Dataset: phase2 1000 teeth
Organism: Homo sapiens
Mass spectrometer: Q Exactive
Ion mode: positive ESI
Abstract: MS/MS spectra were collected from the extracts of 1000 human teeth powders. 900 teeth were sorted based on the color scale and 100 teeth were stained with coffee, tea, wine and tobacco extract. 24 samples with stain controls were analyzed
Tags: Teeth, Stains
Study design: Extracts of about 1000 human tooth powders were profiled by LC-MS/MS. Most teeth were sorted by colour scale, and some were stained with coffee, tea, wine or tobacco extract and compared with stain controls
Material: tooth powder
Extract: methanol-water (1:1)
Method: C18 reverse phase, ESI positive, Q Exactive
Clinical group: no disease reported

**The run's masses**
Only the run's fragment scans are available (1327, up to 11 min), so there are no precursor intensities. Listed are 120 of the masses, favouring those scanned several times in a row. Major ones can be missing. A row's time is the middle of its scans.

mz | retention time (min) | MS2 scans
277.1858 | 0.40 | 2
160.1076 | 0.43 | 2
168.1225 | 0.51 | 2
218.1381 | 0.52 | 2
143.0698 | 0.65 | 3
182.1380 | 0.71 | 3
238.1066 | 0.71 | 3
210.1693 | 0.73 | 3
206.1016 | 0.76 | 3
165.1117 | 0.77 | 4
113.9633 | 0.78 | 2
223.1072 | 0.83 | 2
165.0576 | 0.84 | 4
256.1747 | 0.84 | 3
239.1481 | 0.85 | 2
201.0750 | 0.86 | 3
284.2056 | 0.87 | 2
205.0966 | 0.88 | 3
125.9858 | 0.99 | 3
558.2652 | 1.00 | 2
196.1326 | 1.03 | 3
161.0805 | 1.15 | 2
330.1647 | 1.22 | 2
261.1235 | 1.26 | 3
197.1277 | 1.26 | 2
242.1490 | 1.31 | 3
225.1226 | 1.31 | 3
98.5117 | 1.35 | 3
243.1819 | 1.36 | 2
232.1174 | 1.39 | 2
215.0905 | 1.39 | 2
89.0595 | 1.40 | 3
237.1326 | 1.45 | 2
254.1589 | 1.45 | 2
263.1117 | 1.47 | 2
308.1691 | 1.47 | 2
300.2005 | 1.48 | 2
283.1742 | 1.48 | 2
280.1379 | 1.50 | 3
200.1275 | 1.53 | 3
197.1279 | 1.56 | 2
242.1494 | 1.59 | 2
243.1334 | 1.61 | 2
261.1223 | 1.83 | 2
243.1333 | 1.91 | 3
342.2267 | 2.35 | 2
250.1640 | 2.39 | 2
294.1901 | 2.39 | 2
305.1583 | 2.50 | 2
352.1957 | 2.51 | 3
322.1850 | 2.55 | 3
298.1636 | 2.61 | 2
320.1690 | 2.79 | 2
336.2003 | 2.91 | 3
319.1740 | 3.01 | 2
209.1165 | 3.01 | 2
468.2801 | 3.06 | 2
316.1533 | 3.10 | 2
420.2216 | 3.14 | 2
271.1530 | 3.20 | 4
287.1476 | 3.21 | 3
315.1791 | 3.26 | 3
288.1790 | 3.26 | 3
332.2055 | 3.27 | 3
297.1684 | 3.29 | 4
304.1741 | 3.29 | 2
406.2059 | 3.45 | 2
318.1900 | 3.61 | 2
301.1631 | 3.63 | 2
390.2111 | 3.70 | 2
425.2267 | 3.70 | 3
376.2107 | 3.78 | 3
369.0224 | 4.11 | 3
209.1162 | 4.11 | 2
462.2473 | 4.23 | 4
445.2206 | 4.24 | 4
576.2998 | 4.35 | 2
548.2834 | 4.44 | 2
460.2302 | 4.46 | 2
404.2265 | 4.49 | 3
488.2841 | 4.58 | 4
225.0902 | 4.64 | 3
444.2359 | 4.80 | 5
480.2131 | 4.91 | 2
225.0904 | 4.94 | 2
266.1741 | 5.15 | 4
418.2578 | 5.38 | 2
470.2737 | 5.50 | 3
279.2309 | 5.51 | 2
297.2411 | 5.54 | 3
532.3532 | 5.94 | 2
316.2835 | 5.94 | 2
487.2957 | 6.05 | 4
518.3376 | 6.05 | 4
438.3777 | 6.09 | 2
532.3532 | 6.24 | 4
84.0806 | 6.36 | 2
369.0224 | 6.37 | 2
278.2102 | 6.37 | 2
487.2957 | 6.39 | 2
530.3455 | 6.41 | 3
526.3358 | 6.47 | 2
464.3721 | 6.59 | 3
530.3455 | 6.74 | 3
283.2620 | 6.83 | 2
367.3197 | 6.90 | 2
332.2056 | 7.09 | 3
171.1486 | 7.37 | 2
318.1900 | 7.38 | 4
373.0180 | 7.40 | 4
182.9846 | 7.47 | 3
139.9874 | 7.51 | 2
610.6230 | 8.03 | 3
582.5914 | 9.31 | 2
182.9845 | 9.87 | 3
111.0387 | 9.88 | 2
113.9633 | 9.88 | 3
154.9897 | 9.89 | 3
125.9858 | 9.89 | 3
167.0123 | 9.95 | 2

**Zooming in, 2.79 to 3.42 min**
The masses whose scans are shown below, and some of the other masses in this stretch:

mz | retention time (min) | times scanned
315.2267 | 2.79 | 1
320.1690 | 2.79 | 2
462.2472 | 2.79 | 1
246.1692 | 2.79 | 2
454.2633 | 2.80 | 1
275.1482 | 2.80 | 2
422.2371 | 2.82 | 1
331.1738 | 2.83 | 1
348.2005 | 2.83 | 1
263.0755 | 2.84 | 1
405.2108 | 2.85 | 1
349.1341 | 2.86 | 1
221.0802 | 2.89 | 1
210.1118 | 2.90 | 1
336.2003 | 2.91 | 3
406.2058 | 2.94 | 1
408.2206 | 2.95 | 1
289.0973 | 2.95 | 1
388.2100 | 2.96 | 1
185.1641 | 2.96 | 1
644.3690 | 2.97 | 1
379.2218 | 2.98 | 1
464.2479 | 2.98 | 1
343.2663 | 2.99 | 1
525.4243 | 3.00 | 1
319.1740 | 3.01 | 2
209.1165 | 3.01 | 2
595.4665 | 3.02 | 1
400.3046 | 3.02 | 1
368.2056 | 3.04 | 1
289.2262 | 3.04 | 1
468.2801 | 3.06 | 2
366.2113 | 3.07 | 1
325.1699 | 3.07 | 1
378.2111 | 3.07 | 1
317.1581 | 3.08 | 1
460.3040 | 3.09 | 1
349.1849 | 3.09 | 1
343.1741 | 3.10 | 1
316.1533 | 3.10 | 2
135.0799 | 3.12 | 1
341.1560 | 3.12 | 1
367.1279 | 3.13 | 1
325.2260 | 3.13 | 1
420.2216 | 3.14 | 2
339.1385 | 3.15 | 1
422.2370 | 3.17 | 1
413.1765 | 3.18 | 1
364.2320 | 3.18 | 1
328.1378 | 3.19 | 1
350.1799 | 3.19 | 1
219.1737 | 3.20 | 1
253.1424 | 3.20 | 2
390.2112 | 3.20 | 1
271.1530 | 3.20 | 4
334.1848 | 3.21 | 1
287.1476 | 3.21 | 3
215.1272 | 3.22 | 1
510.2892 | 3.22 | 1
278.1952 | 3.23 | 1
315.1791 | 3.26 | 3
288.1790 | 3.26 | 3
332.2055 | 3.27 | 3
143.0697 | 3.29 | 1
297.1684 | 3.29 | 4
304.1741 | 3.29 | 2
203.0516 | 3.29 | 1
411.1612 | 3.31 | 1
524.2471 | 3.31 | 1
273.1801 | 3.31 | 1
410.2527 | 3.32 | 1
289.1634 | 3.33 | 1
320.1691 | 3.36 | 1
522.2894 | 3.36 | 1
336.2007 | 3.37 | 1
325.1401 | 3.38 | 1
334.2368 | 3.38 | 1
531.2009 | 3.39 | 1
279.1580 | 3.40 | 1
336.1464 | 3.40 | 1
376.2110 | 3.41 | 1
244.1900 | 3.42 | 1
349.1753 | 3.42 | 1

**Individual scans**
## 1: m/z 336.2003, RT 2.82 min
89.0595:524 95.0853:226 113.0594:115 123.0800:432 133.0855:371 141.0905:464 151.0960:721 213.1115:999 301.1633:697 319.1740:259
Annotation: Ion C15H30NO7+, likely [M+NH4]+ of C15H26O7; structure open.
Annotated peaks: 89.0595 C4H9O2+; 95.0853 C7H11+; 113.0594 C6H9O2+; 123.0800 C8H11O+; 133.0855 C6H13O3+; 141.0905 C8H13O2+ (loss of C7H17NO5); 151.0960 C6H15O4+ (loss of C9H15NO3); 301.1633 C15H25O6+ (loss of H2O + NH3); 319.1740 C15H27O7+ (loss of NH3)

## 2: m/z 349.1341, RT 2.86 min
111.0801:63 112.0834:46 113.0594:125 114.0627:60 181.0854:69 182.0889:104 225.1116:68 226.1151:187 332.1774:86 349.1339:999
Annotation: Small ions: 113.0594 C6H9O2+, 111.0801 C7H11O+. Ranked ion formulas (unconfirmed): C12H21N4O8+, score 0.09.

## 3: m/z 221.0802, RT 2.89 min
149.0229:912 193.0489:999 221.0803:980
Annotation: Ion C12H13O4+, likely [M+H]+ of C12H12O4; structure open.
Annotated peaks: 149.0229 C8H5O3+ (loss of C4H8O); 193.0489 C10H9O4+ (loss of C2H4); 221.0803 C12H13O4+ (precursor)

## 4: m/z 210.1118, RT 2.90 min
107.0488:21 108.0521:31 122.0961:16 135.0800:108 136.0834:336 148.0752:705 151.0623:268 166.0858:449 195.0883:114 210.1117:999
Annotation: Ion C11H16NO3+, likely [M+H]+ of C11H15NO3; structure open. Class: Benzene and substituted derivatives.
Structure candidates for C11H15NO3 [M+H]+, most likely first: 2-hydroxyethyl 4-(dimethylamino)benzoate, CN(C)c1ccc(C(=O)OCCO)cc1 (in silico) 0.20; not listed 0.80
Annotated peaks: 135.0800 C9H11O+ (loss of C2H5NO2); 148.0752 C9H10NO+ (loss of C2H6O2); 151.0623 C8H9NO2+•; 166.0858 C9H12NO2+ (loss of C2H4O); 195.0883 C10H13NO3+•; 210.1117 C11H16NO3+ (precursor)

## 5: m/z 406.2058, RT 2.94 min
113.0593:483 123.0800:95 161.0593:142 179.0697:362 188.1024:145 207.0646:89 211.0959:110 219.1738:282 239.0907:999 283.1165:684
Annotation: Small ions: 123.0800 C8H11O+, 113.0593 C6H9O2+.

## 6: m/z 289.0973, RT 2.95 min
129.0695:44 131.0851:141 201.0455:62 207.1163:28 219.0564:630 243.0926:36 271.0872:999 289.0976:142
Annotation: Ion C16H18O3P+, likely [M+H]+ of C16H17O3P; structure open. Class: Benzene and substituted derivatives.
Structure candidates for C16H17O3P [M+H]+, most likely first: 3-diphenylphosphoryl-2-methylpropanoic acid, CC(CP(=O)(c1ccccc1)c1ccccc1)C(=O)O 0.17; 2-diphenylphosphorylbutanoic acid, CCC(C(=O)O)P(=O)(c1ccccc1)c1ccccc1 0.12; 2-diphenylphosphoryl-1-[(2S)-oxiran-2-yl]ethanol, O=P(CC(O)C1CO1)(c1ccccc1)c1ccccc1 0.08; 4-diphenylphosphorylbut-3-ene-1,2-diol, O=P(C=CC(O)CO)(c1ccccc1)c1ccccc1 0.07; not listed 0.56
Annotated peaks: 129.0695 C10H9+ (loss of C6H9O3P); 131.0851 C10H11+ (loss of C6H7O3P); 289.0976 C16H18O3P+ (precursor)

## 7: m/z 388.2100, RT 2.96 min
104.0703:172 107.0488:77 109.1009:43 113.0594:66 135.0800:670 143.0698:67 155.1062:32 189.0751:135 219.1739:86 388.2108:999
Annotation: Tentative composition C22H30NO5+.
Structure candidates for C22H26O5 [M+NH4]+, most likely first: CC(C)(c1ccc(OCC2CO2)cc1)c1ccc(OCC2CO2)c(CO)c1 0.14; not listed 0.86
Annotated peaks: 104.0703 C4H10NO2+; 107.0488 C7H7O+; 109.1009 C8H13+; 113.0594 C6H9O2+; 135.0800 C9H11O+; 143.0698 C7H11O3+; 155.1062 C9H15O2+; 189.0751 C8H13O5+ (loss of C14H17N); 219.1739 C15H23O+ (loss of C7H7NO4); 388.2108 C22H30NO5+ (precursor)

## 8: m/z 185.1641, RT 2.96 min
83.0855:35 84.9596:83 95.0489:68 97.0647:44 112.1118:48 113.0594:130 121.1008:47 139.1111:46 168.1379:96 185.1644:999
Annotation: Composition C10H21N2O+; not identified further. This scan alone may not settle the call.
Annotated peaks: 83.0855 C6H11+ (loss of C4H10N2O); 95.0489 C6H7O+; 97.0647 C6H9O+ (loss of C4H12N2); 112.1118 C7H14N+ (loss of C3H7NO); 121.1008 C9H13+; 139.1111 C9H15O+ (loss of CH6N2); 168.1379 C10H18NO+ (loss of NH3); 185.1644 C10H21N2O+ (precursor)

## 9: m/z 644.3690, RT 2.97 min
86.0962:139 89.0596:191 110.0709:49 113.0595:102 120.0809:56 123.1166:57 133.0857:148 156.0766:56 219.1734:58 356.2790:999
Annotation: Small ions: 133.0857 C6H13O3+, 123.1166 C9H15+, 120.0809 C8H10N+, 113.0595 C6H9O2+, 89.0596 C4H9O2+, 86.0962 C5H12N+.

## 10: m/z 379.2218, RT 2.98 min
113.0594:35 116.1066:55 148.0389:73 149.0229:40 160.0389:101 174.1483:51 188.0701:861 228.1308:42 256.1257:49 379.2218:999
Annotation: Tentative composition C20H31N2O5+.
Structure candidates for C20H30N2O5 [M+H]+, most likely first: CCN(CC)C(=O)c1cc2c(c(OC)c1CO)CN(C(=O)OC(C)(C)C)C2 0.15; CCN(CC)C(=O)c1cccc(CNCC(=O)OC(C)(C)C)c1C(=O)OC 0.08; not listed 0.77
Annotated peaks: 113.0594 C6H9O2+; 116.1066 C6H14NO+; 148.0389 C8H6NO2+; 149.0229 C8H5O3+; 160.0389 C9H6NO2+; 174.1483 C9H20NO2+; 188.0701 C11H10NO2+ (loss of C9H21NO3); 379.2218 C20H31N2O5+ (precursor)

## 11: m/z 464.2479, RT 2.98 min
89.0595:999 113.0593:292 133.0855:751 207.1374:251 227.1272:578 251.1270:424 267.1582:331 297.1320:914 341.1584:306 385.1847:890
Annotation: Ion C21H38NO10+, likely [M+NH4]+ of C21H34O10; structure open. This scan alone may not settle the call.
Annotated peaks: 89.0595 C4H9O2+; 113.0593 C6H9O2+; 133.0855 C6H13O3+; 207.1374 C13H19O2+; 227.1272 C12H19O4+; 251.1270 C14H19O4+; 267.1582 C15H23O4+ (loss of C6H15NO6); 385.1847 C19H29O8+

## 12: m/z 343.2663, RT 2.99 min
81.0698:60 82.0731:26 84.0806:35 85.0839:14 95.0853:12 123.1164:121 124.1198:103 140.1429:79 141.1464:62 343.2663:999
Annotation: Small ions: 140.1429 C9H18N+, 123.1164 C9H15+, 95.0853 C7H11+, 84.0806 C5H10N+, 81.0698 C6H9+.

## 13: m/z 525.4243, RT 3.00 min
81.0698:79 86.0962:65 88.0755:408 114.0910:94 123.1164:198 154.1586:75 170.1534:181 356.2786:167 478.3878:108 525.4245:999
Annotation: Tentatively CN1C(C)(C)CC(OC(=O)CCCCCCCCC(=O)OC2(O)CC(C)(C)N(C)C(C)(C)C2)CC1(C)C or a related isomer (C30H56N2O5, [M+H]+). Class: Fatty Acyls.
Annotated peaks: 81.0698 C6H9+; 86.0962 C5H12N+; 88.0755 C4H10NO+; 114.0910 C6H12NO+; 123.1164 C9H15+; 154.1586 C10H20N+; 170.1534 C10H20NO+; 356.2786 C20H38NO4+ (loss of C10H19NO); 478.3878 C29H52NO4+ (loss of CH5NO); 525.4245 C30H57N2O5+ (precursor)

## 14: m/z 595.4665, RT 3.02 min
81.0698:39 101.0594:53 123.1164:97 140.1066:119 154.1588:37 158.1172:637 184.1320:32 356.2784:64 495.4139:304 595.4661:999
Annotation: Ion C34H63N2O6+, likely [M+H]+ of C34H62N2O6; structure open. Class: Fatty Acyls.
Structure candidates for C34H62N2O6 [M+H]+, most likely first: CN1C(C)(C)CC(OC(=O)CCCCCCCCC(=O)OC2CC(C)(C)N(CCCCC(=O)O)C(C)(C)C2)CC1(C)C (in silico) 0.11; not listed 0.89
Annotated peaks: 81.0698 C6H9+; 101.0594 C5H9O2+; 123.1164 C9H15+; 140.1066 C8H14NO+; 154.1588 C10H20N+; 158.1172 C8H16NO2+; 184.1320 C10H18NO2+; 356.2784 C20H38NO4+; 495.4139 C29H55N2O4+ (loss of C5H8O2); 595.4661 C34H63N2O6+ (precursor)

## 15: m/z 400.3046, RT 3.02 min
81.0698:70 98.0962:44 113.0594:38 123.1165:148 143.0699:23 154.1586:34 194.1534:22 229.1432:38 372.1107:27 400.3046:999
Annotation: Tentative composition C22H42NO5+.
Annotated peaks: 81.0698 C6H9+; 98.0962 C6H12N+; 113.0594 C6H9O2+; 123.1165 C9H15+; 143.0699 C7H11O3+; 154.1586 C10H20N+; 194.1534 C12H20NO+; 229.1432 C12H21O4+ (loss of C10H21NO); 400.3046 C22H42NO5+ (precursor)

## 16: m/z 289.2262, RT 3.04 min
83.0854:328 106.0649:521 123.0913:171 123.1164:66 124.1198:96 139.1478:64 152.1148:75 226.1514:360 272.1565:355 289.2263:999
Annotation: Ion C18H29N2O+, likely [M+H]+ of C18H28N2O; structure open.
Structure candidates for C18H28N2O [M+H]+, most likely first: CC1CCC(C(C)C)C(C(=O)NCCc2ccccn2)C1 0.38; not listed 0.62
Annotated peaks: 83.0854 C6H11+; 106.0649 C7H8N+ (loss of C11H21NO); 123.0913 C7H11N2+ (loss of C11H18O); 123.1164 C9H15+ (loss of C9H14N2O); 139.1478 C10H19+ (loss of C8H10N2O); 289.2263 C18H29N2O+ (precursor)

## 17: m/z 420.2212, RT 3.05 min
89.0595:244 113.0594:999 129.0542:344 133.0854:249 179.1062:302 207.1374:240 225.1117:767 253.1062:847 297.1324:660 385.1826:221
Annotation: Ion C19H34NO9+, likely [M+NH4]+ of C19H30O9; structure open.
Annotated peaks: 89.0595 C4H9O2+; 113.0594 C6H9O2+; 129.0542 C6H9O3+; 133.0854 C6H13O3+; 179.1062 C11H15O2+; 207.1374 C13H19O2+; 225.1117 C12H17O4+ (loss of C7H17NO5)

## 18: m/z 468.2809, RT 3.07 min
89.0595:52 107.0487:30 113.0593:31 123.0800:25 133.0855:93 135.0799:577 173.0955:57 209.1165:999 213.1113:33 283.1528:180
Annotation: Small ions: 135.0799 C9H11O+, 133.0855 C6H13O3+, 89.0595 C4H9O2+.

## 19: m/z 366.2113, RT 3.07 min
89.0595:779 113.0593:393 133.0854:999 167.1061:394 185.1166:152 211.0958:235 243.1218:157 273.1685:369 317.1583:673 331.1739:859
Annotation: Ion C16H32NO8+, likely [M+NH4]+ of C16H28O8; structure open.
Annotated peaks: 89.0595 C4H9O2+; 113.0593 C6H9O2+; 133.0854 C6H13O3+; 167.1061 C10H15O2+; 185.1166 C10H17O3+ (loss of C6H15NO5); 273.1685 C14H25O5+ (loss of C2H7NO3); 317.1583 C15H25O7+; 331.1739 C16H27O7+ (loss of H2O + NH3)

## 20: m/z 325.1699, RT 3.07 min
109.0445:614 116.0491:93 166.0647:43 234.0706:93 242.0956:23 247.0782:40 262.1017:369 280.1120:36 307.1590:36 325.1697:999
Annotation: C20H21FN2O, seen as [M+H]+. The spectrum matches Citalopram, CN(C)CCCC1(c2ccc(F)cc2)OCc2cc(C#N)ccc21 (MSI level 2). Isomers are not excluded. Belongs to Benzenoids > Benzene and substituted derivatives.
Annotated peaks: 109.0445 C7H6F+ fluorobenzyl; 116.0491 C8H6N+; 166.0647 C12H8N+ (loss of C8H14FNO); 262.1017 C18H13FN+; 280.1120 C18H15FNO+ (loss of C2H7N); 307.1590 C20H20FN2+ (loss of H2O); 325.1697 C20H22FN2O+ (precursor)

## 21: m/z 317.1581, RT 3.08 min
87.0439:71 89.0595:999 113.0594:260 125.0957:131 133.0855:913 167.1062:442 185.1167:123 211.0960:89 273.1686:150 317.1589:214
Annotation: Tentative composition C15H25O7+.
Annotated peaks: 87.0439 C4H7O2+; 89.0595 C4H9O2+; 113.0594 C6H9O2+; 125.0957 C8H13O+ (loss of C7H12O6); 133.0855 C6H13O3+ (loss of C9H12O4); 167.1062 C10H15O2+ (loss of C5H10O5); 185.1167 C10H17O3+ (loss of C5H8O4); 211.0960 C11H15O4+ (loss of C4H10O3); 273.1686 C14H25O5+ (loss of CO2); 317.1589 C15H25O7+ (precursor)

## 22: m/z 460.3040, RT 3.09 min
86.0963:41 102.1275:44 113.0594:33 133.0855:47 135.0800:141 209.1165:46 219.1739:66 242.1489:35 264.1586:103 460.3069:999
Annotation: Tentative composition C27H42NO5+.
Annotated peaks: 86.0963 C5H12N+; 102.1275 C6H16N+; 113.0594 C6H9O2+; 135.0800 C9H11O+; 209.1165 C12H17O3+; 219.1739 C15H23O+; 264.1586 C15H22NO3+ (loss of C12H20O2); 460.3069 C27H42NO5+ (precursor)

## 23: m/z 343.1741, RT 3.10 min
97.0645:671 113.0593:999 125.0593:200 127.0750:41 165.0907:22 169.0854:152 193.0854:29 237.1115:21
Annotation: Level 4: C17H27O7+.
Annotated peaks: 97.0645 C6H9O+; 113.0593 C6H9O2+; 125.0593 C7H9O2+; 127.0750 C7H11O2+; 169.0854 C9H13O3+ (loss of C8H14O4)

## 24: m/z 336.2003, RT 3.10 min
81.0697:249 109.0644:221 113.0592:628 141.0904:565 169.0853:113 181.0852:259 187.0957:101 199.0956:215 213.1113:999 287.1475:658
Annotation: Tentative composition C15H30NO7+.
Annotated peaks: 81.0697 C6H9+; 109.0644 C7H9O+; 113.0592 C6H9O2+; 141.0904 C8H13O2+ (loss of C7H17NO5); 169.0853 C9H13O3+; 181.0852 C10H13O3+; 187.0957 C9H15O4+ (loss of C6H15NO3); 287.1475 C14H23O6+

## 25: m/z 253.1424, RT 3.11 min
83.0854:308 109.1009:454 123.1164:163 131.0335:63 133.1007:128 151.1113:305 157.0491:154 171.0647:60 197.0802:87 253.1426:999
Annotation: Composition C14H21O4+; not identified further.
Annotated peaks: 83.0854 C6H11+ (loss of C8H10O4); 109.1009 C8H13+ (loss of C6H8O4); 123.1164 C9H15+ (loss of C5H6O4); 131.0335 C5H7O4+ (loss of C9H14); 133.1007 C10H13+ (loss of C4H8O4); 151.1113 C10H15O+ (loss of C4H6O3); 157.0491 C7H9O4+ (loss of C7H12); 171.0647 C8H11O4+ (loss of C6H10); 197.0802 C10H13O4+ (loss of C4H8); 253.1426 C14H21O4+ (precursor)

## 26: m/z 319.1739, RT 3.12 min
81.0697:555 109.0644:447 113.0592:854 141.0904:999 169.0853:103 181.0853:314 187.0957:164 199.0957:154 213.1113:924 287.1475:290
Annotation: Tentative composition C15H27O7+.
Structure candidates for C15H26O7 [M+H]+, most likely first: COCCOC(=O)C1CCC(C(=O)OCCOCCO)CC1 0.15; not listed 0.85
Annotated peaks: 81.0697 C6H9+; 109.0644 C7H9O+; 113.0592 C6H9O2+; 141.0904 C8H13O2+ (loss of C7H14O5); 169.0853 C9H13O3+ (loss of C6H14O4); 187.0957 C9H15O4+ (loss of C6H12O3); 199.0957 C10H15O4+ (loss of C5H12O3); 213.1113 C11H17O4+ (loss of C4H10O3); 287.1475 C14H23O6+ (loss of CH4O)

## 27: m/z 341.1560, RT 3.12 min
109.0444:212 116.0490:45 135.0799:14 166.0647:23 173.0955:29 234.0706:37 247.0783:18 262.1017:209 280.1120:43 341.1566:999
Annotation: Tentative composition C15H26NaO7+. This ion alone may not settle the call.

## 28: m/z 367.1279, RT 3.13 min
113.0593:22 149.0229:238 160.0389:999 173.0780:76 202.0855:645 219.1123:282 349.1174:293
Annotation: Ion C20H19N2O5+, likely [M+H]+ of C20H18N2O5; structure open.
Structure candidates for C20H18N2O5 [M+H]+, most likely first: CC(C)C(C(=O)Nc1ccc2c(c1)OCO2)N1C(=O)c2ccccc2C1=O 0.42; Cc1ccc2[nH]c(C(=O)O)c(CCNC(=O)c3ccccc3C(=O)O)c2c1 0.04; not listed 0.54
Annotated peaks: 149.0229 C8H5O3+; 160.0389 C9H6NO2+; 202.0855 C12H12NO2+ (loss of C8H7NO3); 219.1123 C12H15N2O2+ (loss of C8H4O3); 349.1174 C20H17N2O4+ (loss of H2O)

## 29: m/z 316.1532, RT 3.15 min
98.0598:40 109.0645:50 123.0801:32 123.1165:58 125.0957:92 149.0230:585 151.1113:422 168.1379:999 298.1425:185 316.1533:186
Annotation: Ion C18H22NO4+, likely [M+H]+ of C18H21NO4; structure open.
Annotated peaks: 109.0645 C7H9O+; 123.1165 C9H15+ (loss of C9H7NO4); 125.0957 C8H13O+ (loss of C10H9NO3); 149.0230 C8H5O3+ (loss of C10H17NO); 151.1113 C10H15O+ (loss of C8H7NO3); 168.1379 C10H18NO+ (loss of C8H4O3); 298.1425 C18H20NO3+ (loss of H2O); 316.1533 C18H22NO4+ (precursor)

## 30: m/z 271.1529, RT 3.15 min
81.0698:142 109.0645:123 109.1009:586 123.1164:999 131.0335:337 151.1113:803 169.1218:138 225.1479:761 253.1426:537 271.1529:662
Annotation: Composition C14H23O5+; not identified further.
Annotated peaks: 81.0698 C6H9+ (loss of C8H14O5); 109.0645 C7H9O+ (loss of C7H14O4); 109.1009 C8H13+ (loss of C6H10O5); 123.1164 C9H15+ (loss of C5H8O5); 131.0335 C5H7O4+ (loss of C9H16O); 151.1113 C10H15O+ (loss of C4H8O4); 169.1218 C10H17O2+ (loss of C4H6O3); 225.1479 C13H21O3+ (loss of CH2O2); 253.1426 C14H21O4+ (loss of H2O); 271.1529 C14H23O5+ (precursor)

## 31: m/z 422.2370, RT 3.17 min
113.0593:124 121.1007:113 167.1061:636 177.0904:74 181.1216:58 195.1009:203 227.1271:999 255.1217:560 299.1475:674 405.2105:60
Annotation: Ion C19H36NO9+, likely [M+NH4]+ of C19H32O9; structure open.
Annotated peaks: 113.0593 C6H9O2+; 121.1007 C9H13+; 167.1061 C10H15O2+; 177.0904 C11H13O2+; 181.1216 C11H17O2+; 195.1009 C11H15O3+; 227.1271 C12H19O4+ (loss of C7H17NO5); 405.2105 C19H33O9+ (loss of NH3)

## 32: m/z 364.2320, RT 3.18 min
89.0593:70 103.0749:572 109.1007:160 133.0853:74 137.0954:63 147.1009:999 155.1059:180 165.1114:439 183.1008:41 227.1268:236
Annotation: Tentative composition C17H34NO7+.
Annotated peaks: 89.0593 C4H9O2+; 103.0749 C5H11O2+; 109.1007 C8H13+; 133.0853 C6H13O3+; 137.0954 C9H13O+; 147.1009 C7H15O3+; 155.1059 C9H15O2+; 165.1114 C7H17O4+ (loss of C10H17NO3); 183.1008 C10H15O3+

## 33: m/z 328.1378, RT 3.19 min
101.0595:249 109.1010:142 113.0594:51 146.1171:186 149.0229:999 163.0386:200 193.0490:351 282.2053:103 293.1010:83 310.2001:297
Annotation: Tentative composition C15H22NO7+.
Annotated peaks: 101.0595 C5H9O2+; 109.1010 C8H13+; 113.0594 C6H9O2+; 146.1171 C7H16NO2+ (loss of C8H6O5); 149.0229 C8H5O3+ (loss of C7H17NO4); 163.0386 C9H7O3+ (loss of C6H15NO4); 193.0490 C10H9O4+ (loss of C5H13NO3); 293.1010 C15H17O6+ (loss of H2O + NH3)

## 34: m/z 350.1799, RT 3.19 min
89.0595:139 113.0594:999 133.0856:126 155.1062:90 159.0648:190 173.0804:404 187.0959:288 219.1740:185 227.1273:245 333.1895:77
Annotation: Ranked ion formulas (unconfirmed): C15H28NO8+, score 0.55. The first would be C15H24O8 as [M+NH4]+. Assuming C15H28NO8+: fragment formulas: 227.1273 C12H19O4+, 187.0959 C9H15O4+, 173.0804 C8H13O4+, 159.0648 C7H11O4+, 155.1062 C9H15O2+, 133.0856 C6H13O3+, 113.0594 C6H9O2+, 89.0595 C4H9O2+.

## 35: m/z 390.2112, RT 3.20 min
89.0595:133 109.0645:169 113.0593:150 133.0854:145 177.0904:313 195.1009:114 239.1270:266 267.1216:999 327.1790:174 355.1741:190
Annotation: Ion C18H32NO8+, likely [M+NH4]+ of C18H28O8; structure open.
Annotated peaks: 89.0595 C4H9O2+; 109.0645 C7H9O+; 113.0593 C6H9O2+; 133.0854 C6H13O3+; 177.0904 C11H13O2+; 195.1009 C11H15O3+ (loss of C7H17NO5); 239.1270 C13H19O4+ (loss of C5H13NO4); 327.1790 C17H27O6+ (loss of CH5NO2); 355.1741 C18H27O7+ (loss of H2O + NH3)

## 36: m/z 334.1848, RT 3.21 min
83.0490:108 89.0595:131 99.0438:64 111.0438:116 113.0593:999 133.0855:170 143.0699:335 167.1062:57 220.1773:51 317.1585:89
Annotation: Composition C15H28NO7+; not identified further.
Annotated peaks: 83.0490 C5H7O+; 89.0595 C4H9O2+; 99.0438 C5H7O2+; 111.0438 C6H7O2+; 113.0593 C6H9O2+; 133.0855 C6H13O3+; 143.0699 C7H11O3+ (loss of C8H17NO4); 167.1062 C10H15O2+ (loss of C5H13NO5); 317.1585 C15H25O7+ (loss of NH3)

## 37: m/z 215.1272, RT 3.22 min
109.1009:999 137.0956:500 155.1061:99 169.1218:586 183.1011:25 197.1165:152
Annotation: Ion C11H19O4+, likely [M+H]+ of C11H18O4; structure open. Class: Carboxylic acids and derivatives.
Annotated peaks: 109.1009 C8H13+ (loss of C3H6O4); 137.0956 C9H13O+ (loss of C2H6O3); 155.1061 C9H15O2+ (loss of C2H4O2); 169.1218 C10H17O2+ (loss of CH2O2); 197.1165 C11H17O3+ (loss of H2O)

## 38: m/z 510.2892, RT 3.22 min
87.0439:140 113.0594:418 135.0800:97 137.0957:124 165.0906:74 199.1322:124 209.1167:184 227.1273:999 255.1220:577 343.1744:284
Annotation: Small ions: 137.0957 C9H13O+, 135.0800 C9H11O+, 113.0594 C6H9O2+, 87.0439 C4H7O2+.

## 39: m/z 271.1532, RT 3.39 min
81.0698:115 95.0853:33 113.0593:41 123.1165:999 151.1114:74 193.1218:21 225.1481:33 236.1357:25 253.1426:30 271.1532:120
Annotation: Composition C14H23O5+; not identified further.
Annotated peaks: 81.0698 C6H9+ (loss of C8H14O5); 113.0593 C6H9O2+ (loss of C8H14O3); 123.1165 C9H15+ (loss of C5H8O5); 151.1114 C10H15O+ (loss of C4H8O4); 271.1532 C14H23O5+ (precursor)

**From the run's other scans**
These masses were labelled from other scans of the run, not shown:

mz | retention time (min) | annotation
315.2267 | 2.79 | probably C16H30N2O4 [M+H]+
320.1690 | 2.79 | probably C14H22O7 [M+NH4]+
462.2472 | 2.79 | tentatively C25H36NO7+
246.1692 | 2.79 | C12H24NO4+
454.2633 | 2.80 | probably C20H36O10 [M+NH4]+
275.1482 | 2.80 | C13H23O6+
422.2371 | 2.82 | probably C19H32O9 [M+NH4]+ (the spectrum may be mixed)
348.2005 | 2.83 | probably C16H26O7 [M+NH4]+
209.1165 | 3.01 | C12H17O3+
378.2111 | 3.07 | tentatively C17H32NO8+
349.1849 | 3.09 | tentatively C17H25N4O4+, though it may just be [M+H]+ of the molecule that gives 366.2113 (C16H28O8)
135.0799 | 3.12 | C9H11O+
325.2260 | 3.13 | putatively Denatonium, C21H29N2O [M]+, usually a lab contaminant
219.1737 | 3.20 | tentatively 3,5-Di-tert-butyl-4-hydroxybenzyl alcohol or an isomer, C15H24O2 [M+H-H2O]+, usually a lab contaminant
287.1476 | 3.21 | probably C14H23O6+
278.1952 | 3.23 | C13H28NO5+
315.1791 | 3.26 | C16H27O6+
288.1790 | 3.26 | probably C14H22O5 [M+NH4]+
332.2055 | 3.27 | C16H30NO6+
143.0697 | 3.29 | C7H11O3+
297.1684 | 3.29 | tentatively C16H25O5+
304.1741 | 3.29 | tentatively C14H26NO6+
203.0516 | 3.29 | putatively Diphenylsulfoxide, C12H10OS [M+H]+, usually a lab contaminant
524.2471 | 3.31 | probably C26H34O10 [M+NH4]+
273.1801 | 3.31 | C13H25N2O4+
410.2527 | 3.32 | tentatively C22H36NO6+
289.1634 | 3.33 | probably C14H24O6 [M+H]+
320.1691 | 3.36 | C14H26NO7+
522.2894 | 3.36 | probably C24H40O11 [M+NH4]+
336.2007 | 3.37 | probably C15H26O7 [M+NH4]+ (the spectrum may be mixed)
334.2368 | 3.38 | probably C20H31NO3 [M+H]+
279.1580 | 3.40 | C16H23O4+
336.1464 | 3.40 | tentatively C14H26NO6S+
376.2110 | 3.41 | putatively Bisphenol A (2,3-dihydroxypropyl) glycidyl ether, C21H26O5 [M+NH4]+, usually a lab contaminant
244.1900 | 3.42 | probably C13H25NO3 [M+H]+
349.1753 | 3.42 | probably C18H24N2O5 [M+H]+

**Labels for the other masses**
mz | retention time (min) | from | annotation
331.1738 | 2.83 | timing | probably [M+H]+ of the molecule that gives 348.2005 (C16H26O7)
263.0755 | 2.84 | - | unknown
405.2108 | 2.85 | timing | probably [M+H]+ of the molecule that gives 422.2371 (C19H32O9)
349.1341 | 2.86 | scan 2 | unknown
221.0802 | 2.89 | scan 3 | probably C12H12O4 [M+H]+
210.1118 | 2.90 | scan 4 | probably C11H15NO3 [M+H]+
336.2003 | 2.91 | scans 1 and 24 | probably C15H26O7 [M+NH4]+
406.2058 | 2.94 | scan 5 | unknown
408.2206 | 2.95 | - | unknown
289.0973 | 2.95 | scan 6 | probably C16H17O3P [M+H]+
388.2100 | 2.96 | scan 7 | tentatively C22H30NO5+
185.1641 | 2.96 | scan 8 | probably C10H21N2O+
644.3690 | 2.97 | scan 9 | unknown
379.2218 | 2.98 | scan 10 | tentatively C20H31N2O5+
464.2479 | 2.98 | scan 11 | probably C21H34O10 [M+NH4]+
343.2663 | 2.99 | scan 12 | unknown
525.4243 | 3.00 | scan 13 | tentatively CN1C(C)(C)CC(OC(=O)CCCCCCCCC(=O)OC2(O)CC(C)(C)N(C)C(C)(C)C2)CC1(C)C or an isomer, C30H56N2O5 [M+H]+
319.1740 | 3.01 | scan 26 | tentatively C15H27O7+
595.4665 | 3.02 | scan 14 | probably C34H62N2O6 [M+H]+
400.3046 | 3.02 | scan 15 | tentatively C22H42NO5+
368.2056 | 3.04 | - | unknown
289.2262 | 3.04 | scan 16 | probably C18H28N2O [M+H]+
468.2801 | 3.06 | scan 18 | unknown
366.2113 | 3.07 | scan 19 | probably C16H28O8 [M+NH4]+
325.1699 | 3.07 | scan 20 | putatively Citalopram, C20H21FN2O [M+H]+
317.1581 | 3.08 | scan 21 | tentatively C15H25O7+
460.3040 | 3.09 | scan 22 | tentatively C27H42NO5+
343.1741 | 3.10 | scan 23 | C17H27O7+
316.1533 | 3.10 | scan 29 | probably C18H21NO4 [M+H]+
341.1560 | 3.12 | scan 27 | tentatively C15H26NaO7+
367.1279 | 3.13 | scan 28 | probably C20H18N2O5 [M+H]+
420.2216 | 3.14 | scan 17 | probably C19H30O9 [M+NH4]+
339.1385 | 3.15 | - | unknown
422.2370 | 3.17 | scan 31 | probably C19H32O9 [M+NH4]+
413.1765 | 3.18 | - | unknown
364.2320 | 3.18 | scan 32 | tentatively C17H34NO7+
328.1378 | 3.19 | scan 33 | tentatively C15H22NO7+
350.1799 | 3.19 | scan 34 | unknown
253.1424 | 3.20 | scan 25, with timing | probably [M+H-H2O]+ of the molecule that gives 288.1790 (C14H22O5)
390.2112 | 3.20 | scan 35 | probably C18H28O8 [M+NH4]+
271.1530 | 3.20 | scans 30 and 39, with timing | probably [M+H]+ of the molecule that gives 288.1790 (C14H22O5)
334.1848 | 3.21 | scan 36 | C15H28NO7+
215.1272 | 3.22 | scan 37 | probably C11H18O4 [M+H]+
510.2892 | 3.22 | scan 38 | unknown
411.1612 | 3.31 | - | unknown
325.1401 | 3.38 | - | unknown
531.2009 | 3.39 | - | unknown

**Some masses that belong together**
- At 2.82 min, 2 masses probably come from one molecule, C19H32O9: 422.2371 [M+NH4]+ and 405.2108 [M+H]+.
- At 2.83 min, 2 masses probably come from one molecule, C16H26O7: 348.2005 [M+NH4]+ and 331.1738 [M+H]+.
- At 3.26 min, 3 masses probably come from one molecule, C14H22O5: 288.1790 [M+NH4]+, 271.1530 [M+H]+ and 253.1424 [M+H-H2O]+.